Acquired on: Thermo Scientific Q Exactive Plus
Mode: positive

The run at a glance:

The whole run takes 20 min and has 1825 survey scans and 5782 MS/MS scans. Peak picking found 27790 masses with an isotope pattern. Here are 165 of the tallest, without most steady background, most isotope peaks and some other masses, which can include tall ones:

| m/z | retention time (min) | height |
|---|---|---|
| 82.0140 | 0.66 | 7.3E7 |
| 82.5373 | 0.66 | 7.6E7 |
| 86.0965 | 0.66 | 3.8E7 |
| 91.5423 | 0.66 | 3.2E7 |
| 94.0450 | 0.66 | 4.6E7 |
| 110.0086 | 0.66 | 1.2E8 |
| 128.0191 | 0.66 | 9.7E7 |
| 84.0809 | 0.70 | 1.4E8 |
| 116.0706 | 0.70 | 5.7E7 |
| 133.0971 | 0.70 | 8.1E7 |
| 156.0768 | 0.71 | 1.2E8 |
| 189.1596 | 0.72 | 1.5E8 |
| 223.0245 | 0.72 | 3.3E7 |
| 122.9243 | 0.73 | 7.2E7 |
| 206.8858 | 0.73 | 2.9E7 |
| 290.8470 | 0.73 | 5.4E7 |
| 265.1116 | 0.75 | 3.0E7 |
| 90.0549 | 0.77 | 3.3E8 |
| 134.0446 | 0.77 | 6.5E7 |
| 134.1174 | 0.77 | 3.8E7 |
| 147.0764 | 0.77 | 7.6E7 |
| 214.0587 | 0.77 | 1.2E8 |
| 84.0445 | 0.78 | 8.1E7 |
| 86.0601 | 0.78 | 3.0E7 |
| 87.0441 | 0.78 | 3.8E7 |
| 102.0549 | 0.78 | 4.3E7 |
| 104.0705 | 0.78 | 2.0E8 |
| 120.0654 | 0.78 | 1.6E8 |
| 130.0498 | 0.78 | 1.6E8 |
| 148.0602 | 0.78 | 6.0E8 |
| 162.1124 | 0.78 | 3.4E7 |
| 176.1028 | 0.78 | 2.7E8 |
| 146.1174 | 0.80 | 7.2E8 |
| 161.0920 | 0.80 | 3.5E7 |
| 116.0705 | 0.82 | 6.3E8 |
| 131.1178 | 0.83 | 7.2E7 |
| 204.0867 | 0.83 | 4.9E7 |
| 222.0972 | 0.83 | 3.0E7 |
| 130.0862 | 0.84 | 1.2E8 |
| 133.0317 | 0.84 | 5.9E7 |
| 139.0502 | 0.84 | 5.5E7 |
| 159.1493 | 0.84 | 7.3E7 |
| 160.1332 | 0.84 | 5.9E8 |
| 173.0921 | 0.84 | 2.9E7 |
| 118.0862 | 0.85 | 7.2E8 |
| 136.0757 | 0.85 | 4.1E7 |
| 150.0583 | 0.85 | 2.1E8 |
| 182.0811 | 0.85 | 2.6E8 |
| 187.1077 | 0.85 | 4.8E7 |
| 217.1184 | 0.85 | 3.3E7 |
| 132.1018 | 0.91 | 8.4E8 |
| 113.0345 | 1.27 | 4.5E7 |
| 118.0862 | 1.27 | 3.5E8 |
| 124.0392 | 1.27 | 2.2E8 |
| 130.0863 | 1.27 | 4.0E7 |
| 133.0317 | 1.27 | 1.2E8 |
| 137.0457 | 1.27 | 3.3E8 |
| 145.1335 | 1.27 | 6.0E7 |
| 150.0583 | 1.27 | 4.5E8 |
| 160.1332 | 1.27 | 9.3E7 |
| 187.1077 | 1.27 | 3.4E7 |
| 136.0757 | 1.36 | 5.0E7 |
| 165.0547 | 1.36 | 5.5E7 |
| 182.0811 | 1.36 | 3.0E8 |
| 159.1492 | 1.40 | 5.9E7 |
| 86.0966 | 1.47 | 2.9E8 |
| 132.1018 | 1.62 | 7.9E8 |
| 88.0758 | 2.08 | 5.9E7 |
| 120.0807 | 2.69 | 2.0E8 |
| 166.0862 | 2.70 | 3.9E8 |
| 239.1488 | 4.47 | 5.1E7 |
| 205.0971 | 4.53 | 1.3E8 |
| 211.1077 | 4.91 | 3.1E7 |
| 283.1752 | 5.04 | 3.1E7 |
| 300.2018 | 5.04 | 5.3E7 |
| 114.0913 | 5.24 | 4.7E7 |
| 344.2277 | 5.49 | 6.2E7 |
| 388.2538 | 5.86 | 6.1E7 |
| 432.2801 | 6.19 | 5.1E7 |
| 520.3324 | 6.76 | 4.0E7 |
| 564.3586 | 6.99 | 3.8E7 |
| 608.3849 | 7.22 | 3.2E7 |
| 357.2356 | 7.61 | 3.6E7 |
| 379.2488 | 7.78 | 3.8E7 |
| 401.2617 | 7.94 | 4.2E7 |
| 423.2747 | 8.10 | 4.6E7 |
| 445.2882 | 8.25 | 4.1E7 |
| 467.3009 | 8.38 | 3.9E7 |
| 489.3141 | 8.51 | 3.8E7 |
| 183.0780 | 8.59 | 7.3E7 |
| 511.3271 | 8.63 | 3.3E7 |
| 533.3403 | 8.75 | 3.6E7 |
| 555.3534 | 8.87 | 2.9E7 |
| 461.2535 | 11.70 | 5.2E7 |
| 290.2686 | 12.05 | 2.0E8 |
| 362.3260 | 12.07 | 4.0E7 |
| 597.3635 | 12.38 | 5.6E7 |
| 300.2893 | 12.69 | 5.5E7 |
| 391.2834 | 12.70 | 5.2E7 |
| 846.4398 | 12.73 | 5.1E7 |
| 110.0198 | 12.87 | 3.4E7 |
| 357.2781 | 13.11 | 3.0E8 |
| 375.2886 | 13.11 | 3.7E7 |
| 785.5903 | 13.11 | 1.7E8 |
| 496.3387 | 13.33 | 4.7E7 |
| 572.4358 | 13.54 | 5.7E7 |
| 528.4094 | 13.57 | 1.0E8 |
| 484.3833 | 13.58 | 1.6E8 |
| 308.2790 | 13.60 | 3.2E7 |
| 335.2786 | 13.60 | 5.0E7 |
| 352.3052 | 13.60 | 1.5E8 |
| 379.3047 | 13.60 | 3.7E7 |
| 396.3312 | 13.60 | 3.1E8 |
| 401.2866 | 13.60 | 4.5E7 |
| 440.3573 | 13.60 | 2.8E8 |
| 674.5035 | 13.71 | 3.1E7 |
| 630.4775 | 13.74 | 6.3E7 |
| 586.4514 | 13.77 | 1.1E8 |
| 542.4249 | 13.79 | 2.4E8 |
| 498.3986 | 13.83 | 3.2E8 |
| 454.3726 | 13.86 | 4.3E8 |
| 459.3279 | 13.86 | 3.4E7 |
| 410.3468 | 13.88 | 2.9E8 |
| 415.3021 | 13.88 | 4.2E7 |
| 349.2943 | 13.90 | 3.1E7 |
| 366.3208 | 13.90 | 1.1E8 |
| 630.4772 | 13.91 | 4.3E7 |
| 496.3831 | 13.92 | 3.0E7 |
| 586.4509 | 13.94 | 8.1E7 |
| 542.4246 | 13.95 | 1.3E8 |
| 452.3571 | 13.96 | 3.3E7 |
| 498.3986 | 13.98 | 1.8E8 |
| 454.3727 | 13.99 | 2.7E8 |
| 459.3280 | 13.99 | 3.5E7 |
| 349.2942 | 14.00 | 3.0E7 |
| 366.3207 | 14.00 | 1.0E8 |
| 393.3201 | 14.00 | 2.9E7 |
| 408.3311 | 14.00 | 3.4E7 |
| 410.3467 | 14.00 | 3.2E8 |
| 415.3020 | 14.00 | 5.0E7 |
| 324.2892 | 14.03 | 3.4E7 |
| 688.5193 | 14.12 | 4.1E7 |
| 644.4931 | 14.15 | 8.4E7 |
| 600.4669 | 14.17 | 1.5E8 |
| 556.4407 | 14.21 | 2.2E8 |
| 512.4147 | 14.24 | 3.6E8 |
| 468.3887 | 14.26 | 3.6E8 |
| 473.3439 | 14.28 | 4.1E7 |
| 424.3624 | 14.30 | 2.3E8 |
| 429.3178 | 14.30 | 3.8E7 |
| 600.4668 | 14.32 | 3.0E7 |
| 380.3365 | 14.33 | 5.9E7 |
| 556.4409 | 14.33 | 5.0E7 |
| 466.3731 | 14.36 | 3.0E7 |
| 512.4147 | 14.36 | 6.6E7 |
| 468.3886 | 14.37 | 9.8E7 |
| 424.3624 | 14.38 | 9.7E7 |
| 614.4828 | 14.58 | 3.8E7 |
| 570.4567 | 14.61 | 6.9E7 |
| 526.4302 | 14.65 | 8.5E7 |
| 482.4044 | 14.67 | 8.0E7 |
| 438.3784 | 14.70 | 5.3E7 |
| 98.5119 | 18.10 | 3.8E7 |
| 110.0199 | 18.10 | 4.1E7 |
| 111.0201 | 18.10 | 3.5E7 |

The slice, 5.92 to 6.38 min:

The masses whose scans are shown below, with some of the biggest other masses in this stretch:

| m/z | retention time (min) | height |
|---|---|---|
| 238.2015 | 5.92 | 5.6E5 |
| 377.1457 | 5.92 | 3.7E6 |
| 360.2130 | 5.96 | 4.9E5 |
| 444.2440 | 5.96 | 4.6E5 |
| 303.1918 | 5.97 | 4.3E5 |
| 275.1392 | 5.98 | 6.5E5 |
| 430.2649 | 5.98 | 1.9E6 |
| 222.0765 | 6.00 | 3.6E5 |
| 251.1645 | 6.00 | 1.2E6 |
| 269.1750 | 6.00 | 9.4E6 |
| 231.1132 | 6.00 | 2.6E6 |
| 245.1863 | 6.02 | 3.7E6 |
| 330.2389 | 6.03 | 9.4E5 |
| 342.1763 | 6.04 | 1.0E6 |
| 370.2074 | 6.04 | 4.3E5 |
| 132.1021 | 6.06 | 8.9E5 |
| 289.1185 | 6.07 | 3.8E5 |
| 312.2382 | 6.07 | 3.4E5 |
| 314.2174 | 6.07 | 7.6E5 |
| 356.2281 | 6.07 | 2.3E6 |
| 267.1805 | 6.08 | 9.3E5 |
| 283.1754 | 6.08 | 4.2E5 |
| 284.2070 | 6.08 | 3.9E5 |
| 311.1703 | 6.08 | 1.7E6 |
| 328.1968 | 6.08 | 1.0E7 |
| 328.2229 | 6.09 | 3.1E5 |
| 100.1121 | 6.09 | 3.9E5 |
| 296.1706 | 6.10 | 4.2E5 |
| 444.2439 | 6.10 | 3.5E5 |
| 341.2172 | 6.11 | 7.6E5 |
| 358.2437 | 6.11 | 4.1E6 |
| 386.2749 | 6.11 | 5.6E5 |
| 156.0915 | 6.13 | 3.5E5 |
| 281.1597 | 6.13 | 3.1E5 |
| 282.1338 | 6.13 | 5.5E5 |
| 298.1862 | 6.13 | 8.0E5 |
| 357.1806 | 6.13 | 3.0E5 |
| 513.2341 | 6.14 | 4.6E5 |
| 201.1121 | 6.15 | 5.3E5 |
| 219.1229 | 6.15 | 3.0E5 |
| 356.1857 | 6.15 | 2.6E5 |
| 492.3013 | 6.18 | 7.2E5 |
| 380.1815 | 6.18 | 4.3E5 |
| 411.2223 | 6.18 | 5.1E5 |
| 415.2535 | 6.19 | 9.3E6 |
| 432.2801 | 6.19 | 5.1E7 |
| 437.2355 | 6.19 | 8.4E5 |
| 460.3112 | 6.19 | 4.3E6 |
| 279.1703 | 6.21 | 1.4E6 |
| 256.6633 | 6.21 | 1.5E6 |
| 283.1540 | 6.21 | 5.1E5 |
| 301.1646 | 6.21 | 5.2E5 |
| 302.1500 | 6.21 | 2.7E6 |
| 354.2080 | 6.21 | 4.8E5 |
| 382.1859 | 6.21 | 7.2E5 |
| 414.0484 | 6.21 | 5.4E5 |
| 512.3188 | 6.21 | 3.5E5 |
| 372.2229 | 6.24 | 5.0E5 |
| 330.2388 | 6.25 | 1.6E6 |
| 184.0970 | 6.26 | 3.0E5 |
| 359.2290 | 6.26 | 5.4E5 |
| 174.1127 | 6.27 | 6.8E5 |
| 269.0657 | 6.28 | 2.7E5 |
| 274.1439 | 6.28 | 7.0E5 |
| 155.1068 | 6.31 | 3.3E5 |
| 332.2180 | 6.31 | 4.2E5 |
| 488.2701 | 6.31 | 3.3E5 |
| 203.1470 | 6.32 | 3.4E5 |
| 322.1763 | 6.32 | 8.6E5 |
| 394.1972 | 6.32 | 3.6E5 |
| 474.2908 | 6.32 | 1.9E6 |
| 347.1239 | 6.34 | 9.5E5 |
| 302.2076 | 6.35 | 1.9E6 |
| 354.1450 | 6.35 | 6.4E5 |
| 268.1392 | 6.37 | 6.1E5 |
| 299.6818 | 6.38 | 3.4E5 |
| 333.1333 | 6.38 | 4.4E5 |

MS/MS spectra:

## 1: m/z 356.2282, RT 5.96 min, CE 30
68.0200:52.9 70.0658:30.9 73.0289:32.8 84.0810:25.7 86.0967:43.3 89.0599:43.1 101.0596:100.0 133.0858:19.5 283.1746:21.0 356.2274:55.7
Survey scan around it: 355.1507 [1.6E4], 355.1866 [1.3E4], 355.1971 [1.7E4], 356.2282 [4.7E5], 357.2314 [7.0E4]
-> Composition C15H34NO8+; not identified further.

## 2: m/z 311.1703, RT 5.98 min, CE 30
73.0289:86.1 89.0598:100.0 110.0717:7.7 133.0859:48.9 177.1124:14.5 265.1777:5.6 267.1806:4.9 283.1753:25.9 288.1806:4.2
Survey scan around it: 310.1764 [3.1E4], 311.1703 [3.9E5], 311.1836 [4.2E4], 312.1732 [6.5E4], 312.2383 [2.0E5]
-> Mass differences fit CO to 283.1753. [M+H]+ of C13H26O8; best candidate, uncertain: O=COCCOCCOCCOCCOCCOCCO. Class: Carboxylic acids and derivatives.
Ranked candidates for C13H26O8 [M+H]+:
O=COCCOCCOCCOCCOCCOCCO, p=0.70
O=C(O)CCOCCOCCOCCOCCOCCO, p=0.03
other, p=0.27

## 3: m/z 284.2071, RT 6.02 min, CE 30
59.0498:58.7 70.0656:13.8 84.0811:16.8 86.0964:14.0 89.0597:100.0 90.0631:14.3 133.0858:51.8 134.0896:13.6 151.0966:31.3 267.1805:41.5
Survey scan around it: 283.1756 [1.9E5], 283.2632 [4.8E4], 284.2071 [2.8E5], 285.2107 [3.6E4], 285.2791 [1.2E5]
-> C12H30NO6+; most likely C12H26O6 as [M+NH4]+. No structure assigned. Class: Organooxygen compounds.
Ranked candidates for C12H26O6 [M+NH4]+:
CC(CO)OCC(C)OCCOCCOCCO (in silico), p=0.05
CC(O)COC(C)COCCOCCOCCO (in silico), p=0.05
COCCOCCOCCOCCOC(C)CO, p=0.03
other, p=0.87

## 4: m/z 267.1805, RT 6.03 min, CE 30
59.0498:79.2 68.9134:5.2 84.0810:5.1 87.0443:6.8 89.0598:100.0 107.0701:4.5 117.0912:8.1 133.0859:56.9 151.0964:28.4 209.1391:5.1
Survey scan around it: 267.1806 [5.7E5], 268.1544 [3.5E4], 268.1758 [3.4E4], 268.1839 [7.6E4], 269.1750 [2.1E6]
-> Appears at about the same time as scan 3, and together they fit one molecule, C12H26O6, as [M+NH4]+ there and [M+H]+ here. That would make the ion C12H27O6+.
Ranked candidates for C12H26O6 [M+H]+:
CC(O)COCCOCCOCCOCC(C)O, p=0.08
CC(CO)OCCOCCOCCOC(C)CO, p=0.05
OCCCOCCOCCOCCOCCCO, p=0.05
CC(CO)OCC(C)OCCOCCOCCO (in silico), p=0.04
CC(O)COC(C)COCCOCCOCCO (in silico), p=0.03
other, p=0.75

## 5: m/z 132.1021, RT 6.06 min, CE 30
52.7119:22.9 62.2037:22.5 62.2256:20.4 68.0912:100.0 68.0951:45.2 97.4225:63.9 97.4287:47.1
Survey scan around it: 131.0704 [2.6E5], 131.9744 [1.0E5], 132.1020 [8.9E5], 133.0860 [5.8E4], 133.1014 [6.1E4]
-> Tentative composition C6H14NO2+. This ion alone may not settle the call. Some main peaks are unassigned, so the spectrum may be mixed.

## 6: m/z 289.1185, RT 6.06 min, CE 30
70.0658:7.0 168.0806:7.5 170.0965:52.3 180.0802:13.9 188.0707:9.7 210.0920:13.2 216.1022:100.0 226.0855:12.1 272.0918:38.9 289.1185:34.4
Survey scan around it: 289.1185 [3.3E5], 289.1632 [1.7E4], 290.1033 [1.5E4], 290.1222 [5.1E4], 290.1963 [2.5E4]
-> C15H17N2O4+; most likely C15H16N2O4 as [M+H]+. No structure assigned.
Ranked candidates for C15H16N2O4 [M+H]+:
O=C(O)CCC1NC(C(=O)O)Cc2c1[nH]c1ccccc21, p=0.27
other, p=0.73

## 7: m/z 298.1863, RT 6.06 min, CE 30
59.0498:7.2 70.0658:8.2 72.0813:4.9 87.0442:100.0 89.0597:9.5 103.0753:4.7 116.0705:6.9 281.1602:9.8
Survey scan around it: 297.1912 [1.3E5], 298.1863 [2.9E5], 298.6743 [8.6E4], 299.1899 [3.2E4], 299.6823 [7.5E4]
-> C12H28NO7+; most likely C12H24O7 as [M+NH4]+. No structure assigned.

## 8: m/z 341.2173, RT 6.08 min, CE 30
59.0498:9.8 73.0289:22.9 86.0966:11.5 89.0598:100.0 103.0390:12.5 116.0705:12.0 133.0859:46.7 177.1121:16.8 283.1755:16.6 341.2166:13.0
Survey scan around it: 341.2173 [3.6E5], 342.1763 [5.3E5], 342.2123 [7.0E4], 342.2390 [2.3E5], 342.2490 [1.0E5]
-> Low-mass fragments fit 116.0705 C5H10NO2+, 103.0390 C4H7O3+, 89.0598 C4H9O2+, 86.0966 C5H12N+, 73.0289 C3H5O2+. Candidate ion formulas, none certain: C16H29N4O4+ 0.16.

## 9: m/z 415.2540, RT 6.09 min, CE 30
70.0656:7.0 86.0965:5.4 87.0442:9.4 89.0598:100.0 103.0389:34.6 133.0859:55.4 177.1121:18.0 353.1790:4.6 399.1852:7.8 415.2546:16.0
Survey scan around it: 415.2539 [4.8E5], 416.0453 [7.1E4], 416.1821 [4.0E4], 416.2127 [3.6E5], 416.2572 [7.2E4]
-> [M+H]+ of C18H38O10. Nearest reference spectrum Nonaethylene glycol, OCCOCCOCCOCCOCCOCCOCCOCCOCCO; the fit is partial, so an isomer is as likely.

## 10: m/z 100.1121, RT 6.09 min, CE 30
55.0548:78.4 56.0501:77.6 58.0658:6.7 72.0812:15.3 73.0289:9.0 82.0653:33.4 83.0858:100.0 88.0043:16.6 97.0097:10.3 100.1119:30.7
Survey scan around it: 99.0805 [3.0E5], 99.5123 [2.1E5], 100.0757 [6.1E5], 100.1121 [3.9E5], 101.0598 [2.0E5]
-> C6H14N+; most likely C6H13N as [M+H]+. No structure assigned.
Ranked candidates for C6H13N [M+H]+:
Cyclohexylamine, NC1CCCCC1, p=0.44
other, p=0.56

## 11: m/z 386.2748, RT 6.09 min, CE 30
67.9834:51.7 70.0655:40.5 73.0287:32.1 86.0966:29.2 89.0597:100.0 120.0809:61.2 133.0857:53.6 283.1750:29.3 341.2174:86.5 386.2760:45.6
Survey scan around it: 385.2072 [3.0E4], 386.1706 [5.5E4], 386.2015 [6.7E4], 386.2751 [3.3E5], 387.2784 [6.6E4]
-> Mass differences fit C2H7N to 341.2174. Low-mass fragments fit 120.0809 C8H10N+, 89.0597 C4H9O2+, 86.0966 C5H12N+, 73.0287 C3H5O2+, 70.0655 C4H8N+.

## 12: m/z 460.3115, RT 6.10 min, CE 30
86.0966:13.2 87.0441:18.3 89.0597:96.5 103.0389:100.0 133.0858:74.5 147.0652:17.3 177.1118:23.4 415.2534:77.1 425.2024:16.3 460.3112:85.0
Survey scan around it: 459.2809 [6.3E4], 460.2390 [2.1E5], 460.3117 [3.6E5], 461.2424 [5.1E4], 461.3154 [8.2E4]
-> Mass differences fit C2H7N to 415.2534. [M+NH4]+ of C20H42O10; best candidate, uncertain: PEG-10EO, CCOCCOCCOCCOCCOCCOCCOCCOCCOCCO. Class: Organooxygen compounds.
Ranked candidates for C20H42O10 [M+NH4]+:
PEG-10EO, CCOCCOCCOCCOCCOCCOCCOCCOCCOCCO, p=0.51
other, p=0.49

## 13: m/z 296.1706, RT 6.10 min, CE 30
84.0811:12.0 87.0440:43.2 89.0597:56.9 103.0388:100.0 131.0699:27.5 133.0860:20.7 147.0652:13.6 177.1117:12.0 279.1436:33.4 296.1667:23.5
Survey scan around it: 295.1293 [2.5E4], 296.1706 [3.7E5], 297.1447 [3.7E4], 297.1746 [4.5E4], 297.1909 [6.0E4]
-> Composition C12H26NO7+; not identified further.

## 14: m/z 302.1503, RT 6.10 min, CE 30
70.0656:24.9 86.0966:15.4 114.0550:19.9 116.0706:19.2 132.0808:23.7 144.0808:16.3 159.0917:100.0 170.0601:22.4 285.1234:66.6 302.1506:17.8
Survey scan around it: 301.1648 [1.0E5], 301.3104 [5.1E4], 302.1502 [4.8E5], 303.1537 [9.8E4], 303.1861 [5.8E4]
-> [M+H]+ of C16H19N3O3. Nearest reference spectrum trp-pro, NC(Cc1c[nH]c2ccccc12)C(=O)N1CCCC1C(=O)O; the fit is partial, so an isomer is as likely. Class: Organic acids and derivatives / Carboxylic acids and derivatives.

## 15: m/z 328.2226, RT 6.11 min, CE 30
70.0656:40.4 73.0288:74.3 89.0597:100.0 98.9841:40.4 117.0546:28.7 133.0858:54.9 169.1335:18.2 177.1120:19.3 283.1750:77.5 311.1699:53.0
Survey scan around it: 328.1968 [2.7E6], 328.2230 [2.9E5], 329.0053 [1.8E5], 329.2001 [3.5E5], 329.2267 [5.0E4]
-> Tentative composition C16H30N3O4+. This ion alone may not settle the call. The spectrum may be mixed.

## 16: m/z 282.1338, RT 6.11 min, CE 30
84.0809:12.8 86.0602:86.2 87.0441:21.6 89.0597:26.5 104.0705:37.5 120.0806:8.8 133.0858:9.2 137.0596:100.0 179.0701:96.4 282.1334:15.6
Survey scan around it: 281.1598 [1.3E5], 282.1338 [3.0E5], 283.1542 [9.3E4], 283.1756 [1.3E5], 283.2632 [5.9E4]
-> C14H20NO5+; most likely C14H19NO5 as [M+H]+. No structure assigned.
Ranked candidates for C14H19NO5 [M+H]+:
COc1cc(CCC(=O)NCCCC(=O)O)ccc1O, p=0.48
other, p=0.52

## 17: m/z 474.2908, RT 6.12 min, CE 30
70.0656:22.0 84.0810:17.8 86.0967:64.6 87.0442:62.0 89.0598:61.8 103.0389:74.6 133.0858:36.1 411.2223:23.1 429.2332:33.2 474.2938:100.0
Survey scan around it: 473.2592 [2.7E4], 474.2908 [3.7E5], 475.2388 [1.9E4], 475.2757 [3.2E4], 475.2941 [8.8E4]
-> Mass differences fit C2H7N to 429.2332. Low-mass fragments fit 103.0389 C4H7O3+, 89.0598 C4H9O2+, 87.0442 C4H7O2+, 86.0967 C5H12N+, 70.0656 C4H8N+. Candidate ion formulas, none certain: C20H44NO11+ 0.64.

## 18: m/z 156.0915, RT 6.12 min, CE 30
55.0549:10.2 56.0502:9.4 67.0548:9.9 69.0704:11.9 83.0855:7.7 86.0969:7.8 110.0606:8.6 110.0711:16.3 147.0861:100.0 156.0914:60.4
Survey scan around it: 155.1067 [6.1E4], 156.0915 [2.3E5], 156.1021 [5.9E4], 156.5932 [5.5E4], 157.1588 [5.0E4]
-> Low-mass fragments fit 110.0606 C6H8NO+, 86.0969 C5H12N+.

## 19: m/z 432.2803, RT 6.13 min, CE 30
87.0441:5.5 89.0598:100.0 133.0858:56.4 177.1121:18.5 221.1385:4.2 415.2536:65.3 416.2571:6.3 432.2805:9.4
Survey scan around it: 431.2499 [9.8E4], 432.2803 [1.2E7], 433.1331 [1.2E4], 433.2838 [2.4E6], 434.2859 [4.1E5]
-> Elutes with scan 9, and the two masses fit one molecule, C18H38O10, as [M+H]+ there and [M+NH4]+ here. Mass differences fit NH3 to 415.2536. [M+NH4]+ of C18H38O10, probably Nonaethylene glycol, OCCOCCOCCOCCOCCOCCOCCOCCOCCO. Class: Organooxygen compounds.
Ranked candidates for C18H38O10 [M+NH4]+:
Nonaethylene glycol, OCCOCCOCCOCCOCCOCCOCCOCCOCCO, p=0.88
other, p=0.12

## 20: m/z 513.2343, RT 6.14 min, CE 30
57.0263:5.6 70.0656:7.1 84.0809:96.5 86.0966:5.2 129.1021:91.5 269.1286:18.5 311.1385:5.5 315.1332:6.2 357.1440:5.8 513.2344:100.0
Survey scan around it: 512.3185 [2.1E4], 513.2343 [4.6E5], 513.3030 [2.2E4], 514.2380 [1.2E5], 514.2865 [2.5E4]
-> Tentative composition C26H33N4O7+.

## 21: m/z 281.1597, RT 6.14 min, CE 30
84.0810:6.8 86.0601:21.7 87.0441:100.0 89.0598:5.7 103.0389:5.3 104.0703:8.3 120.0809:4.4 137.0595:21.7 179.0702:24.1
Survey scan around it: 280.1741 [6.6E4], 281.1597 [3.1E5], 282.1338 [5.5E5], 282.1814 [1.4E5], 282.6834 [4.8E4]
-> Comes out with scan 7, and together they fit one molecule, C12H24O7, as [M+NH4]+ there and [M+H]+ here. So this ion is probably C12H25O7+.
Ranked candidates for C12H24O7 [M+H]+:
O=CCOCCOCCOCCOCCOCCO, p=0.04
1,4,7,10,13,16-hexaoxacyclooctadecan-2-ol, OC1COCCOCCOCCOCCOCCO1, p=0.04
CC(=O)OCCOCCOCCOCCOCCO (in silico), p=0.04
other, p=0.88

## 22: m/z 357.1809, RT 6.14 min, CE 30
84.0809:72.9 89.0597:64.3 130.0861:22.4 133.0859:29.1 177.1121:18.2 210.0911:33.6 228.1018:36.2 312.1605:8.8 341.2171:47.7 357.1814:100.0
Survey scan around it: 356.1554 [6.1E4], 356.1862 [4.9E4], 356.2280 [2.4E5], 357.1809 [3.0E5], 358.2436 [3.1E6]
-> Mass differences fit CH3NO to 312.1605. Low-mass fragments fit 130.0861 C6H12NO2+, 89.0597 C4H9O2+, 84.0809 C5H10N+.

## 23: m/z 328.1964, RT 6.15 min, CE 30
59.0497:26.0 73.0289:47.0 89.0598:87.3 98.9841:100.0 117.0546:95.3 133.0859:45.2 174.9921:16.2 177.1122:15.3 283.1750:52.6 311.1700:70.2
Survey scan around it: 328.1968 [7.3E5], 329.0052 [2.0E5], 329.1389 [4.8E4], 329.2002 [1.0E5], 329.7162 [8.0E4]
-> Elutes with scan 2, and the two masses fit one molecule, C13H26O8, as [M+H]+ there and [M+NH4]+ here. That would make the ion C13H30NO8+.
Ranked candidates for C13H26O8 [M+NH4]+:
O=COCCOCCOCCOCCOCCOCCO, p=0.45
COC(=O)COCCOCCOCCOCCOCCO, p=0.11
other, p=0.44

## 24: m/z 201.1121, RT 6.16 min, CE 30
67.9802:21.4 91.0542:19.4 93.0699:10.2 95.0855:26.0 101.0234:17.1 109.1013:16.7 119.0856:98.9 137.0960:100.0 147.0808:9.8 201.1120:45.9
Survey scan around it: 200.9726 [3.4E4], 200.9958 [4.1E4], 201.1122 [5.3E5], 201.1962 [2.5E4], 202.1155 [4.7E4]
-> Level 3: related to the [M+H]+ ion of Hydroxysebacic acid, O=C(O)CCCCCCC(O)CC(=O)O, with -H2O (-18.0106 Da). 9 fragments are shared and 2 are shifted. That gives C10H17O4+. The scaffold is a hypothesis.

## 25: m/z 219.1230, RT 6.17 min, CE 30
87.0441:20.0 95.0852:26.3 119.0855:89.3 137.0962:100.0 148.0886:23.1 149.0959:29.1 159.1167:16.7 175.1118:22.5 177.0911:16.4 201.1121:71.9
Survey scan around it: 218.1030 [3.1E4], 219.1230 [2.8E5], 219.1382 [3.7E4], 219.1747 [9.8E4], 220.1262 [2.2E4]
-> Mass differences fit H2O to 201.1121. C10H19O5+; most likely C10H18O5 as [M+H]+. No structure assigned.
Ranked candidates for C10H18O5 [M+H]+:
Hydroxysebacic acid, O=C(O)CCCCCCC(O)CC(=O)O, p=0.31
other, p=0.69

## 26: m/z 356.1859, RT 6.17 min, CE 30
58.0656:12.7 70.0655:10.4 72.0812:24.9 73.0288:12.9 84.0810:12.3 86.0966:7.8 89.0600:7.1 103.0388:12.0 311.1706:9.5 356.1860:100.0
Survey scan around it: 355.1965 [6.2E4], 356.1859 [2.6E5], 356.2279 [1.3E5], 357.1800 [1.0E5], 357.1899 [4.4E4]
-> Low-mass fragments fit 103.0388 C4H7O3+, 84.0810 C5H10N+, 73.0288 C3H5O2+, 72.0812 C4H10N+, 58.0656 C3H8N+.

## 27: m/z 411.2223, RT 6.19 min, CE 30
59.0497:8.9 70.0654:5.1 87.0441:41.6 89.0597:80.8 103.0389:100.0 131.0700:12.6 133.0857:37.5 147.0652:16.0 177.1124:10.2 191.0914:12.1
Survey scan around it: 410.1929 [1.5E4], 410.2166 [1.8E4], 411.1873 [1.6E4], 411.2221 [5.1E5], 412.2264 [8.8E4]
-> Composition C18H35O10+; not identified further.

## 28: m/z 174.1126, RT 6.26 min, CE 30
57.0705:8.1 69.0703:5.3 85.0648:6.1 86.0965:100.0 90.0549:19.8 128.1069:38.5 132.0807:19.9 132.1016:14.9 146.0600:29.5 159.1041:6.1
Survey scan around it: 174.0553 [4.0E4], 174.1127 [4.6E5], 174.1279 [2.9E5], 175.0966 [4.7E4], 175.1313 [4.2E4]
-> C8H15NO3, [M+H]+: N-acetyl-l-leucine or an isomer (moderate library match). CC(=O)NC(CC(C)C)C(=O)O Alternative with the same formula: N-Acetyl-D-allo-isoleucine (CCC(C)C(NC(C)=O)C(=O)O).

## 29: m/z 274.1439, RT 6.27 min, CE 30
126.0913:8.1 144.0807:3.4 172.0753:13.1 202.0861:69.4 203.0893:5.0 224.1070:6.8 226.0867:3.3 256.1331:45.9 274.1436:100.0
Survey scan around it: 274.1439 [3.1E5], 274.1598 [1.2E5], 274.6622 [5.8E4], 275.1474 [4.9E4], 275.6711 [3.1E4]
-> C16H20NO3+; most likely C16H19NO3 as [M+H]+. No structure assigned. Class: Quinolines and derivatives.
Ranked candidates:
Edulinine, COc1c(CC(O)C(C)(C)O)c(=O)n(C)c2ccccc12 as [M+H-H2O]+, p=0.08
Orijanone, COc1c(CC(=O)C(C)C)c(=O)n(C)c2ccccc12 as [M+H]+, p=0.07
COc1c2c(nc3c(C)cccc13)OC(C(C)(C)O)C2 as [M+H]+ (in silico), p=0.04
COc1c(CC2OC2(C)C)c(=O)n(C)c2ccccc12 as [M+H]+, p=0.04
other, p=0.77

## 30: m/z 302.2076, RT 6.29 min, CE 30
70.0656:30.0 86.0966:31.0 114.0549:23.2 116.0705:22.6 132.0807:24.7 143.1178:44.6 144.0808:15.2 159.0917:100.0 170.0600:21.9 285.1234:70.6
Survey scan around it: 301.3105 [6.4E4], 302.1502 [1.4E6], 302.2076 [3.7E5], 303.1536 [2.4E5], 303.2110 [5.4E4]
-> C14H28N3O4+; most likely C14H27N3O4 as [M+H]+. No structure assigned.

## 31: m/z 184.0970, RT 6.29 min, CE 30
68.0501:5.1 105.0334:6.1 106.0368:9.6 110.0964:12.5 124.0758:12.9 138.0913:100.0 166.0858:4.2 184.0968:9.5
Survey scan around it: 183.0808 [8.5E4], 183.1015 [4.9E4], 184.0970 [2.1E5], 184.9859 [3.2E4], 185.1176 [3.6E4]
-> C9H14NO3+; most likely C9H13NO3 as [M+H]+. No structure assigned.
Ranked candidates for C9H13NO3 [M+H]+:
2-(hex-5-ynoylamino)propanoic acid, C#CCCCC(=O)NC(C)C(=O)O, p=0.15
1-(2-methylprop-2-enoyl)pyrrolidine-2-carboxylic acid, C=C(C)C(=O)N1CCCC1C(=O)O, p=0.04
other, p=0.81

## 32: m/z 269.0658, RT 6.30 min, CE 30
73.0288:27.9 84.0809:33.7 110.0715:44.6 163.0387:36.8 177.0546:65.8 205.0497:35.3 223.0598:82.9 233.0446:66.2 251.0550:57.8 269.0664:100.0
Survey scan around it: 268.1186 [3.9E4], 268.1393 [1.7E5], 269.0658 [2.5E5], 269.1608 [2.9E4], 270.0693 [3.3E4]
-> Mass differences fit H2O to 251.0550, 2 H2O to 233.0446, CH2O2 to 223.0598, CH2O2 + H2O to 205.0497. Low-mass fragments fit 110.0715 C5H8N3+, 73.0288 C3H5O2+.

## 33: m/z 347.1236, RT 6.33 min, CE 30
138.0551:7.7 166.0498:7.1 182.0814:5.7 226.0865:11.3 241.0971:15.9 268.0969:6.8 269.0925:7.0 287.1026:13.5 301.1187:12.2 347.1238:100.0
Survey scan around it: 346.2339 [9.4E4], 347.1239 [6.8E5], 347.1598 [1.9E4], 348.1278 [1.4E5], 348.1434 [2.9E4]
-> C17H19N2O6+; most likely C17H18N2O6 as [M+H]+. No structure assigned.

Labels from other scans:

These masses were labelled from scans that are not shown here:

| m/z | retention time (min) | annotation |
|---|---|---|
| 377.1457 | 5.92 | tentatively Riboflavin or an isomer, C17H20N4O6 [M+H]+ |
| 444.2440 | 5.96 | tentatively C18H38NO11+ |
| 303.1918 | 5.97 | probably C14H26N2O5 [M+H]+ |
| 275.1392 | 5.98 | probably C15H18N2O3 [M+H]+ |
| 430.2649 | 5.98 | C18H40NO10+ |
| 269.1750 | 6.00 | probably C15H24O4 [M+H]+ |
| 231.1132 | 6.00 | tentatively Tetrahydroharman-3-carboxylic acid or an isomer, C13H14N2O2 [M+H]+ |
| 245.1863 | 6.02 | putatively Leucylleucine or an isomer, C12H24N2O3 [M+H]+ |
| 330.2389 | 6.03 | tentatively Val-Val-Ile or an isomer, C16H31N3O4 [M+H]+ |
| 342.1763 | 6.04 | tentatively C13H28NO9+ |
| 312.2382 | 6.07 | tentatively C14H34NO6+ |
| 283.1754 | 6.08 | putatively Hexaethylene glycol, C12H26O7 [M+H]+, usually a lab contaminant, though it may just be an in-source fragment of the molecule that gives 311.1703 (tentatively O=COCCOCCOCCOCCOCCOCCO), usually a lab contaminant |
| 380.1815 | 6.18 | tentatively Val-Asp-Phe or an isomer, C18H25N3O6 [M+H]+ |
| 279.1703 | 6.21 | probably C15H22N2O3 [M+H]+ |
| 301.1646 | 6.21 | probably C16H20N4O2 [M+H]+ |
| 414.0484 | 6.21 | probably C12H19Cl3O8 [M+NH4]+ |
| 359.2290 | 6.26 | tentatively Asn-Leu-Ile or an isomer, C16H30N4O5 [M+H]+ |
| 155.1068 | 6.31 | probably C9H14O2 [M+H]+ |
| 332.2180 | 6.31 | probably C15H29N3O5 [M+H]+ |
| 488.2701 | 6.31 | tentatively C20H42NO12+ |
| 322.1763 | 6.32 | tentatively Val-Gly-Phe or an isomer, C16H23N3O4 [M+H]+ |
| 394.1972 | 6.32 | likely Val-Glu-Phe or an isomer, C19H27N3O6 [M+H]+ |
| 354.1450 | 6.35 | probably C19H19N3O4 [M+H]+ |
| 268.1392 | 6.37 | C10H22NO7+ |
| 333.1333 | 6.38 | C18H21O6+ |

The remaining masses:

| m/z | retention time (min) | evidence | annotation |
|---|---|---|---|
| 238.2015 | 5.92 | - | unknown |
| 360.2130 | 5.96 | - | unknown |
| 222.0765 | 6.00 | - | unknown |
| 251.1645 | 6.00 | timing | probably [M+H-H2O]+ of the molecule that gives 269.1750 (C15H24O4) |
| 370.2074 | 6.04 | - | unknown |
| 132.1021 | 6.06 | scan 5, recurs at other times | tentatively C6H14NO2+ (the spectrum may be mixed) (perhaps background, or a peak's tail) |
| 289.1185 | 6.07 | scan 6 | probably C15H16N2O4 [M+H]+ |
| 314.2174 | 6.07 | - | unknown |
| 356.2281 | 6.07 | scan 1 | C15H34NO8+ |
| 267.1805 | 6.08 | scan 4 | probably C12H26O6 [M+H]+ |
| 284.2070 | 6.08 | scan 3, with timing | probably [M+NH4]+ of the molecule that gives 267.1805 (C12H26O6) |
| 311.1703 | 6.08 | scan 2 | tentatively O=COCCOCCOCCOCCOCCOCCO, C13H26O8 [M+H]+, usually a lab contaminant |
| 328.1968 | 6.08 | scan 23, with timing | probably [M+NH4]+ of the molecule that gives 311.1703 (tentatively O=COCCOCCOCCOCCOCCOCCO), usually a lab contaminant |
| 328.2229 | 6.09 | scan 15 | tentatively C16H30N3O4+ (the spectrum may be mixed) |
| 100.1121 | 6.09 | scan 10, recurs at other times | probably C6H13N [M+H]+ (perhaps background, or a peak's tail) |
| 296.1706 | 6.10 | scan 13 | C12H26NO7+ |
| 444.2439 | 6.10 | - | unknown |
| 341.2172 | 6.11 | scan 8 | unknown |
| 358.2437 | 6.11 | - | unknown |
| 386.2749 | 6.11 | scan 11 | unknown |
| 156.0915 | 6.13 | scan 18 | unknown |
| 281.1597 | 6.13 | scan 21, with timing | probably [M+H]+ of the molecule that gives 298.1862 (C12H24O7) |
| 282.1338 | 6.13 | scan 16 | probably C14H19NO5 [M+H]+ |
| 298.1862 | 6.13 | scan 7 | probably C12H24O7 [M+NH4]+ |
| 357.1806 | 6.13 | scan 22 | unknown |
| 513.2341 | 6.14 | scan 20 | tentatively C26H33N4O7+ |
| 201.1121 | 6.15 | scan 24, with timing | probably [M+H-H2O]+ of the molecule that gives 219.1229 (C10H18O5) |
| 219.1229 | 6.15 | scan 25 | probably C10H18O5 [M+H]+ |
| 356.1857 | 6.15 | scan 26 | unknown |
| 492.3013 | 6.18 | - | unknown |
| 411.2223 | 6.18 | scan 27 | C18H35O10+ |
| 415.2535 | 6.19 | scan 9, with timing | probably [M+H]+ of the molecule that gives 432.2801 (likely Nonaethylene glycol), usually a lab contaminant |
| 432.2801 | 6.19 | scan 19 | likely Nonaethylene glycol, C18H38O10 [M+NH4]+, usually a lab contaminant |
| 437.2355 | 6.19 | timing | probably [M+Na]+ of the molecule that gives 432.2801 (likely Nonaethylene glycol), usually a lab contaminant |
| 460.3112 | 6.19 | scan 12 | tentatively PEG-10EO, C20H42O10 [M+NH4]+, usually a lab contaminant |
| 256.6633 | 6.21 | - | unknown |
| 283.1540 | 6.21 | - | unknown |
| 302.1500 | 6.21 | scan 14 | tentatively trp-pro or an isomer, C16H19N3O3 [M+H]+ |
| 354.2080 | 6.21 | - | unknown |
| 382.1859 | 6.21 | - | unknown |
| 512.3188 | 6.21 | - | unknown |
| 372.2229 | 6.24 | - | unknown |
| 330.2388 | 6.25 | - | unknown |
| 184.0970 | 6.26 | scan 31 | probably C9H13NO3 [M+H]+ |
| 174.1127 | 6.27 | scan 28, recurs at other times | tentatively N-acetyl-l-leucine or an isomer, C8H15NO3 [M+H]+ (perhaps background, or a peak's tail) |
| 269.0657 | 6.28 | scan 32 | unknown |
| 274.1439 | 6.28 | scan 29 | probably C16H19NO3 [M+H]+ |
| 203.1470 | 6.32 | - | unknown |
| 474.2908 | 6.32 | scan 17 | unknown |
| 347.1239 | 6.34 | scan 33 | probably C17H18N2O6 [M+H]+ |
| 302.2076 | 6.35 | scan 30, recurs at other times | probably C14H27N3O4 [M+H]+ (perhaps background, or a peak's tail) |
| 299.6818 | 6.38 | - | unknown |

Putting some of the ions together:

- At 6.00 min, 2 masses probably come from one molecule, C15H24O4: 269.1750 [M+H]+ and 251.1645 [M+H-H2O]+.
- At 6.08 min, 2 masses probably come from one molecule, tentatively O=COCCOCCOCCOCCOCCOCCO (C13H26O8), usually a lab contaminant: 311.1703 [M+H]+ and 328.1968 [M+NH4]+.
- At 6.08 min, 2 masses probably come from one molecule, C12H26O6: 267.1805 [M+H]+ and 284.2070 [M+NH4]+.
- At 6.13 min, 2 masses probably come from one molecule, C12H24O7: 298.1862 [M+NH4]+ and 281.1597 [M+H]+.
- At 6.15 min, 2 masses probably come from one molecule, C10H18O5: 219.1229 [M+H]+ and 201.1121 [M+H-H2O]+.
- At 6.19 min, 3 masses probably come from one molecule, likely Nonaethylene glycol (C18H38O10), usually a lab contaminant: 432.2801 [M+NH4]+, 415.2535 [M+H]+ and 437.2355 [M+Na]+.